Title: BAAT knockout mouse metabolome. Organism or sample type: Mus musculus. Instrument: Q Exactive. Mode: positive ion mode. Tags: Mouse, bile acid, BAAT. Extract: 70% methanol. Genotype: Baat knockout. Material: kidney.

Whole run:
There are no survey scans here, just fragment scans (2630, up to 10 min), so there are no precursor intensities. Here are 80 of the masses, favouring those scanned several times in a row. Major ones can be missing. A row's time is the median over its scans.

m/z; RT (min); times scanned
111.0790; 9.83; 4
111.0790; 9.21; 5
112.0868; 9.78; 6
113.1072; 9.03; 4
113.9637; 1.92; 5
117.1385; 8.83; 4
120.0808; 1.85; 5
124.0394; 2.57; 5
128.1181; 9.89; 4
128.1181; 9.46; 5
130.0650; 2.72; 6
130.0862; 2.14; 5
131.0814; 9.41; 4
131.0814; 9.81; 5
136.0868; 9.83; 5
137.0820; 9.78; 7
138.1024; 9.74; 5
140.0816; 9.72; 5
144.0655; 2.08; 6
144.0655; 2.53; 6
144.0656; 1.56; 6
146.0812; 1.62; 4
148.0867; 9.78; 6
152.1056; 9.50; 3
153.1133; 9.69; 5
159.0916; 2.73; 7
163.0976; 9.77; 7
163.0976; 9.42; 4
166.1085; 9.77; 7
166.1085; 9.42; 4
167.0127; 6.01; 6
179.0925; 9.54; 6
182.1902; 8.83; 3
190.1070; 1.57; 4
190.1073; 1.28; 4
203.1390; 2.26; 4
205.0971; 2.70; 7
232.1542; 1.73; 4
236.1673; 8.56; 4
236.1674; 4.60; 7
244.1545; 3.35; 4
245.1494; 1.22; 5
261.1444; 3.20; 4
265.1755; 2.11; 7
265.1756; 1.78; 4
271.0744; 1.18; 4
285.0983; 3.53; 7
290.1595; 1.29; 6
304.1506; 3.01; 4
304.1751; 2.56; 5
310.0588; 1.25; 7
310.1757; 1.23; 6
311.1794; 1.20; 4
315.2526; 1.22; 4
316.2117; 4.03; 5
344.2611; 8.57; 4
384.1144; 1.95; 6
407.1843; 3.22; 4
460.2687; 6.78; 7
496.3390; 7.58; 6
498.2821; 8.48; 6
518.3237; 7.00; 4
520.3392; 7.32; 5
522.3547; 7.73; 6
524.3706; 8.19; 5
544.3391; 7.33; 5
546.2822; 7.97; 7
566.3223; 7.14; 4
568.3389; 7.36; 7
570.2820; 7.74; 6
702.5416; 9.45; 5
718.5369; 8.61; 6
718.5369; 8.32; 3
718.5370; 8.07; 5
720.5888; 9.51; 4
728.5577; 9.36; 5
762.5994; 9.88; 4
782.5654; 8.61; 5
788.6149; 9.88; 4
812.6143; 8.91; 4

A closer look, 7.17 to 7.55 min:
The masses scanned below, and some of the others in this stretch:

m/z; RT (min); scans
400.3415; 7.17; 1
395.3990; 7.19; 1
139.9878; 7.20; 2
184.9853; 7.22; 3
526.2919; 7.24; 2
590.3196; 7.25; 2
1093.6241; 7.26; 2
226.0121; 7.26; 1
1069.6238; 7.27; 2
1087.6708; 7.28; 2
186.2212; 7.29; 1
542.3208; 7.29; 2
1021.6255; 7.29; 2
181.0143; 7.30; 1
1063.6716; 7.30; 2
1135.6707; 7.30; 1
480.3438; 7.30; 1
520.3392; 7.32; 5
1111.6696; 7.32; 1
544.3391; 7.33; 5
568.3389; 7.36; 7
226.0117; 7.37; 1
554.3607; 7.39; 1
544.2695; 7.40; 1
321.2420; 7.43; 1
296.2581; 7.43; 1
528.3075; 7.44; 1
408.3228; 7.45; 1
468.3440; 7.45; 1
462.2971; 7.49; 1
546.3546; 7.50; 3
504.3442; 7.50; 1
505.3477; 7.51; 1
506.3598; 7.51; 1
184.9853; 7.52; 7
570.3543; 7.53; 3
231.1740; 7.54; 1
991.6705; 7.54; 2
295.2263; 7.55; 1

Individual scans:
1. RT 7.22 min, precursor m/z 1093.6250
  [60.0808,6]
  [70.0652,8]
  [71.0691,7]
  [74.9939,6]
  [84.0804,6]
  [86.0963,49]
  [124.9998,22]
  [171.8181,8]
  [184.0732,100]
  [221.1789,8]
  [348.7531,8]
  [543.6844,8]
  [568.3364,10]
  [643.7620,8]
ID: Fragments with one fitting formula: 86.0963 C5H12N+, 84.0804 C5H10N+, 70.0652 C4H8N+, 60.0808 C3H10N+.

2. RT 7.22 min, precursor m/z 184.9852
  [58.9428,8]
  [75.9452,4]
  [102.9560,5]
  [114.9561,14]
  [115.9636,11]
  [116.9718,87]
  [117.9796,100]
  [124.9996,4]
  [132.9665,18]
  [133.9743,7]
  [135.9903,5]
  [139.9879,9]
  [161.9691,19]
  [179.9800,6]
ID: Reads as inorganic or metal-containing ion.

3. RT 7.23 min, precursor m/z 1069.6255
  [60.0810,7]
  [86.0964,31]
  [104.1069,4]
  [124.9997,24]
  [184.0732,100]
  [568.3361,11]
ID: Fragments with one fitting formula: 86.0964 C5H12N+, 60.0810 C3H10N+.

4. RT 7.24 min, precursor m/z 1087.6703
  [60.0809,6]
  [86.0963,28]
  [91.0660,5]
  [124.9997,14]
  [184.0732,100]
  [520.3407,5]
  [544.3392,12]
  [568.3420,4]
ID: Ion formula probably C56H101N2O14P2+. A better scan would help confirm this.
Peak assignments:
- 60.0809 = C3H10N+
- 86.0963 = C5H12N+
- 124.9997 = C2H6O4P+
- 184.0732 = C5H15NO4P+

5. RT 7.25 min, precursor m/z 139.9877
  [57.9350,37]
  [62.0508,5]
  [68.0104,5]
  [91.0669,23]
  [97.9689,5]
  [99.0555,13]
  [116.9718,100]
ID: Reads as inorganic or metal-containing ion. A better scan would help confirm this.

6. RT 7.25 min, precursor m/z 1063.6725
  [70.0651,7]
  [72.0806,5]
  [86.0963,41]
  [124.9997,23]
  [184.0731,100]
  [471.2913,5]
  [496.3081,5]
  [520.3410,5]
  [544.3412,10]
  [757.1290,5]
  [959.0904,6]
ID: A weak lead: LPC 19:3, C27H50NO7P, [2M+H]+. This ion alone may not settle the call.
Peak assignments:
- 70.0651 = C4H8N+
- 72.0806 = C4H10N+
- 86.0963 = C5H12N+
- 124.9997 = C2H6O4P+
- 184.0731 = C5H15NO4P+

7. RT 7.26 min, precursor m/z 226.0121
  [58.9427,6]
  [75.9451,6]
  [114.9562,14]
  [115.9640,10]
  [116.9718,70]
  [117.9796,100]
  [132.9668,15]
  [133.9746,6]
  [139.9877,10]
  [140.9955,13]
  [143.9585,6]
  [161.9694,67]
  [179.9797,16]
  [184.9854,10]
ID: Reads as inorganic or metal-containing ion.

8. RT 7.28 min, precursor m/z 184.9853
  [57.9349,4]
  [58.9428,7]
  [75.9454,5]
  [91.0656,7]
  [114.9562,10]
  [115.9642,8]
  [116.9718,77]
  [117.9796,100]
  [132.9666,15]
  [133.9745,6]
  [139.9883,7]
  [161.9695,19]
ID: Reads as inorganic or metal-containing ion.

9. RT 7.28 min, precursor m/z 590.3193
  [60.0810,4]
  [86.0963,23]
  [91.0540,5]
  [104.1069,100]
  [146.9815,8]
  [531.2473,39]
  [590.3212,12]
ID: A weak lead: LPC 22:6, C30H50NO7P, [M+Na]+.
Peak assignments:
- 60.0810 = C3H10N+
- 86.0963 = C5H12N+
- 91.0540 = C7H7+
- 104.1069 = C5H14NO+
- 146.9815 = C2H5NaO4P+
- 531.2473 = C27H41NaO7P+ loss of C3H9N
- 590.3212 = C30H50NNaO7P+ precursor

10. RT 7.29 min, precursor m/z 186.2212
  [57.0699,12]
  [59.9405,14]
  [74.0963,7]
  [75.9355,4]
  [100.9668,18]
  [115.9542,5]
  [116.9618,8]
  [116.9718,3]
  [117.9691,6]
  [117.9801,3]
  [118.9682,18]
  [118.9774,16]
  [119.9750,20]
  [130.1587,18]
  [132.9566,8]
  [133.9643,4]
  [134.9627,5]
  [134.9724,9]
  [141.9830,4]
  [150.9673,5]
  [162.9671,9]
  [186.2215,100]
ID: Composition C12H28N+; not identified further.

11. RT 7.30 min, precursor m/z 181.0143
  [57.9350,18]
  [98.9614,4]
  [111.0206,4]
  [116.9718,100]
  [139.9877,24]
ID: Reads as inorganic or metal-containing ion.

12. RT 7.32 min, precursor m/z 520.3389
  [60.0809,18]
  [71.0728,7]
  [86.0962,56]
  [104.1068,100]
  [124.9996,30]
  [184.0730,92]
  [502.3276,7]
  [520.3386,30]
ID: LPC 18:2, C26H50NO7P, [M+H]+; lysophosphatidylcholine by its class-specific fragments. Double-bond position and branching are not determined.
Peak assignments:
- 60.0809 = C3H10N+
- 86.0962 = C5H12N+
- 104.1068 = C5H14NO+
- 124.9996 = C2H6O4P+
- 184.0730 = C5H15NO4P+
- 502.3276 = C26H49NO6P+ loss of H2O
- 520.3386 = C26H51NO7P+ precursor

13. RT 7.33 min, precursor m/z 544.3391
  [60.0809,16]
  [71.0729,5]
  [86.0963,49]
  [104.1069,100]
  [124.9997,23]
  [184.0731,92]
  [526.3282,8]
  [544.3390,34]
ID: LPC 20:4, C28H50NO7P, [M+H]+; lysophosphatidylcholine by its class-specific fragments.
Peak assignments:
- 60.0809 = C3H10N+
- 86.0963 = C5H12N+
- 104.1069 = C5H14NO+
- 124.9997 = C2H6O4P+
- 184.0731 = C5H15NO4P+
- 526.3282 = C28H49NO6P+ loss of H2O
- 544.3390 = C28H51NO7P+ precursor

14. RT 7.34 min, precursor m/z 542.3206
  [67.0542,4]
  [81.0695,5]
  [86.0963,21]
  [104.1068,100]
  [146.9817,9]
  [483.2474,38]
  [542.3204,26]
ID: Comes out with scan 12, and together they fit one molecule, C26H50NO7P, as [M+H]+ there and [M+Na]+ here. So this ion is probably C26H50NNaO7P+.
Peak assignments:
- 67.0542 = C5H7+
- 81.0695 = C6H9+
- 86.0963 = C5H12N+
- 104.1068 = C5H14NO+
- 146.9817 = C2H5NaO4P+
- 483.2474 = C23H41NaO7P+ loss of C3H9N
- 542.3204 = C26H50NNaO7P+ precursor

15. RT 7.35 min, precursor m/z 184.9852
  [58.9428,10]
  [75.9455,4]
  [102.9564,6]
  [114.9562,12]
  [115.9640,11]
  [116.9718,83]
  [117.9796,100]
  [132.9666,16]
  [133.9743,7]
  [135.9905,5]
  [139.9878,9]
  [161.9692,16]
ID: Reads as inorganic or metal-containing ion.

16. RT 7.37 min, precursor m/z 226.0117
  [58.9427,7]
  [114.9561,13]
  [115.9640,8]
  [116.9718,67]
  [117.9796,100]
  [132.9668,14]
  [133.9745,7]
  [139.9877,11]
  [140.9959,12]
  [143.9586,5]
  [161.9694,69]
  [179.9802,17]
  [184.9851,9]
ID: Reads as inorganic or metal-containing ion.

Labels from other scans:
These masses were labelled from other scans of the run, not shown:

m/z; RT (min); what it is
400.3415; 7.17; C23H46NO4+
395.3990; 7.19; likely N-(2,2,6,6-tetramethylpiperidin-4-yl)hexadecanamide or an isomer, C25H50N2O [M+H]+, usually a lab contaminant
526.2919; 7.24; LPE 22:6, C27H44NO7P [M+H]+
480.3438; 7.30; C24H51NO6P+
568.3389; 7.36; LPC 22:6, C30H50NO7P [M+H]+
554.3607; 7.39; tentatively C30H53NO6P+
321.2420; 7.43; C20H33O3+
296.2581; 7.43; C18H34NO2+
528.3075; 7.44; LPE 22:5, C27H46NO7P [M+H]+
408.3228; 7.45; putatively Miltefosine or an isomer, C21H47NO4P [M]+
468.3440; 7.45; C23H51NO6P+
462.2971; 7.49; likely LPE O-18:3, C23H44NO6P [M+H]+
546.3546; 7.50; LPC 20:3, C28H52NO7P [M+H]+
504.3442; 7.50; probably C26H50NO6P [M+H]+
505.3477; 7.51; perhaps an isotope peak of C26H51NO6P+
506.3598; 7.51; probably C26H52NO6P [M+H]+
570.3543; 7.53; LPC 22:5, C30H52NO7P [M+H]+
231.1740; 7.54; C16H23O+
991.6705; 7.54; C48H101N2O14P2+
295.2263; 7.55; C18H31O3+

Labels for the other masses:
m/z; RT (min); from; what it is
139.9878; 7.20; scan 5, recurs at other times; probably an inorganic or metal-containing ion (perhaps background, or a peak's tail)
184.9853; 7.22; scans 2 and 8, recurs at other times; probably an inorganic or metal-containing ion (perhaps background, or a peak's tail)
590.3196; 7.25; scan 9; tentatively LPC 22:6, C30H50NO7P [M+Na]+
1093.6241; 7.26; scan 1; unlabelled
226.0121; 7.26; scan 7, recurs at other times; probably an inorganic or metal-containing ion (perhaps background, or a peak's tail)
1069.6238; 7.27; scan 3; unlabelled
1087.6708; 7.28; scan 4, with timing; probably [2M+H]+ of the molecule that gives 544.3391 (LPC 20:4)
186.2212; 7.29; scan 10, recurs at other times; probably C12H28N+ (perhaps background, or a peak's tail)
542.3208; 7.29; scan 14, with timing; probably [M+Na]+ of the molecule that gives 520.3392 (LPC 18:2)
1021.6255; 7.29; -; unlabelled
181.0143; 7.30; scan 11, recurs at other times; probably an inorganic or metal-containing ion (perhaps background, or a peak's tail)
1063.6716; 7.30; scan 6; tentatively LPC 19:3, C27H50NO7P [2M+H]+
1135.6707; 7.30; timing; probably [2M+H]+ of the molecule that gives 568.3389 (LPC 22:6)
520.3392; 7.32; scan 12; LPC 18:2, C26H50NO7P [M+H]+
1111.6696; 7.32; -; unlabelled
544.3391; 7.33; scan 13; LPC 20:4, C28H50NO7P [M+H]+
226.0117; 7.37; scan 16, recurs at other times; probably an inorganic or metal-containing ion (perhaps background, or a peak's tail)
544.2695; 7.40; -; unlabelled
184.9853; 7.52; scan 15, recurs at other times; probably an inorganic or metal-containing ion (perhaps background, or a peak's tail)

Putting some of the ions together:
- At 7.32 min, 2 masses probably come from one molecule, LPC 18:2 (C26H50NO7P): 520.3392 [M+H]+ and 542.3208 [M+Na]+.
- At 7.33 min, 2 masses probably come from one molecule, LPC 20:4 (C28H50NO7P): 544.3391 [M+H]+ and 1087.6708 [2M+H]+.
- At 7.36 min, 2 masses probably come from one molecule, LPC 22:6 (C30H50NO7P): 568.3389 [M+H]+ and 1135.6707 [2M+H]+.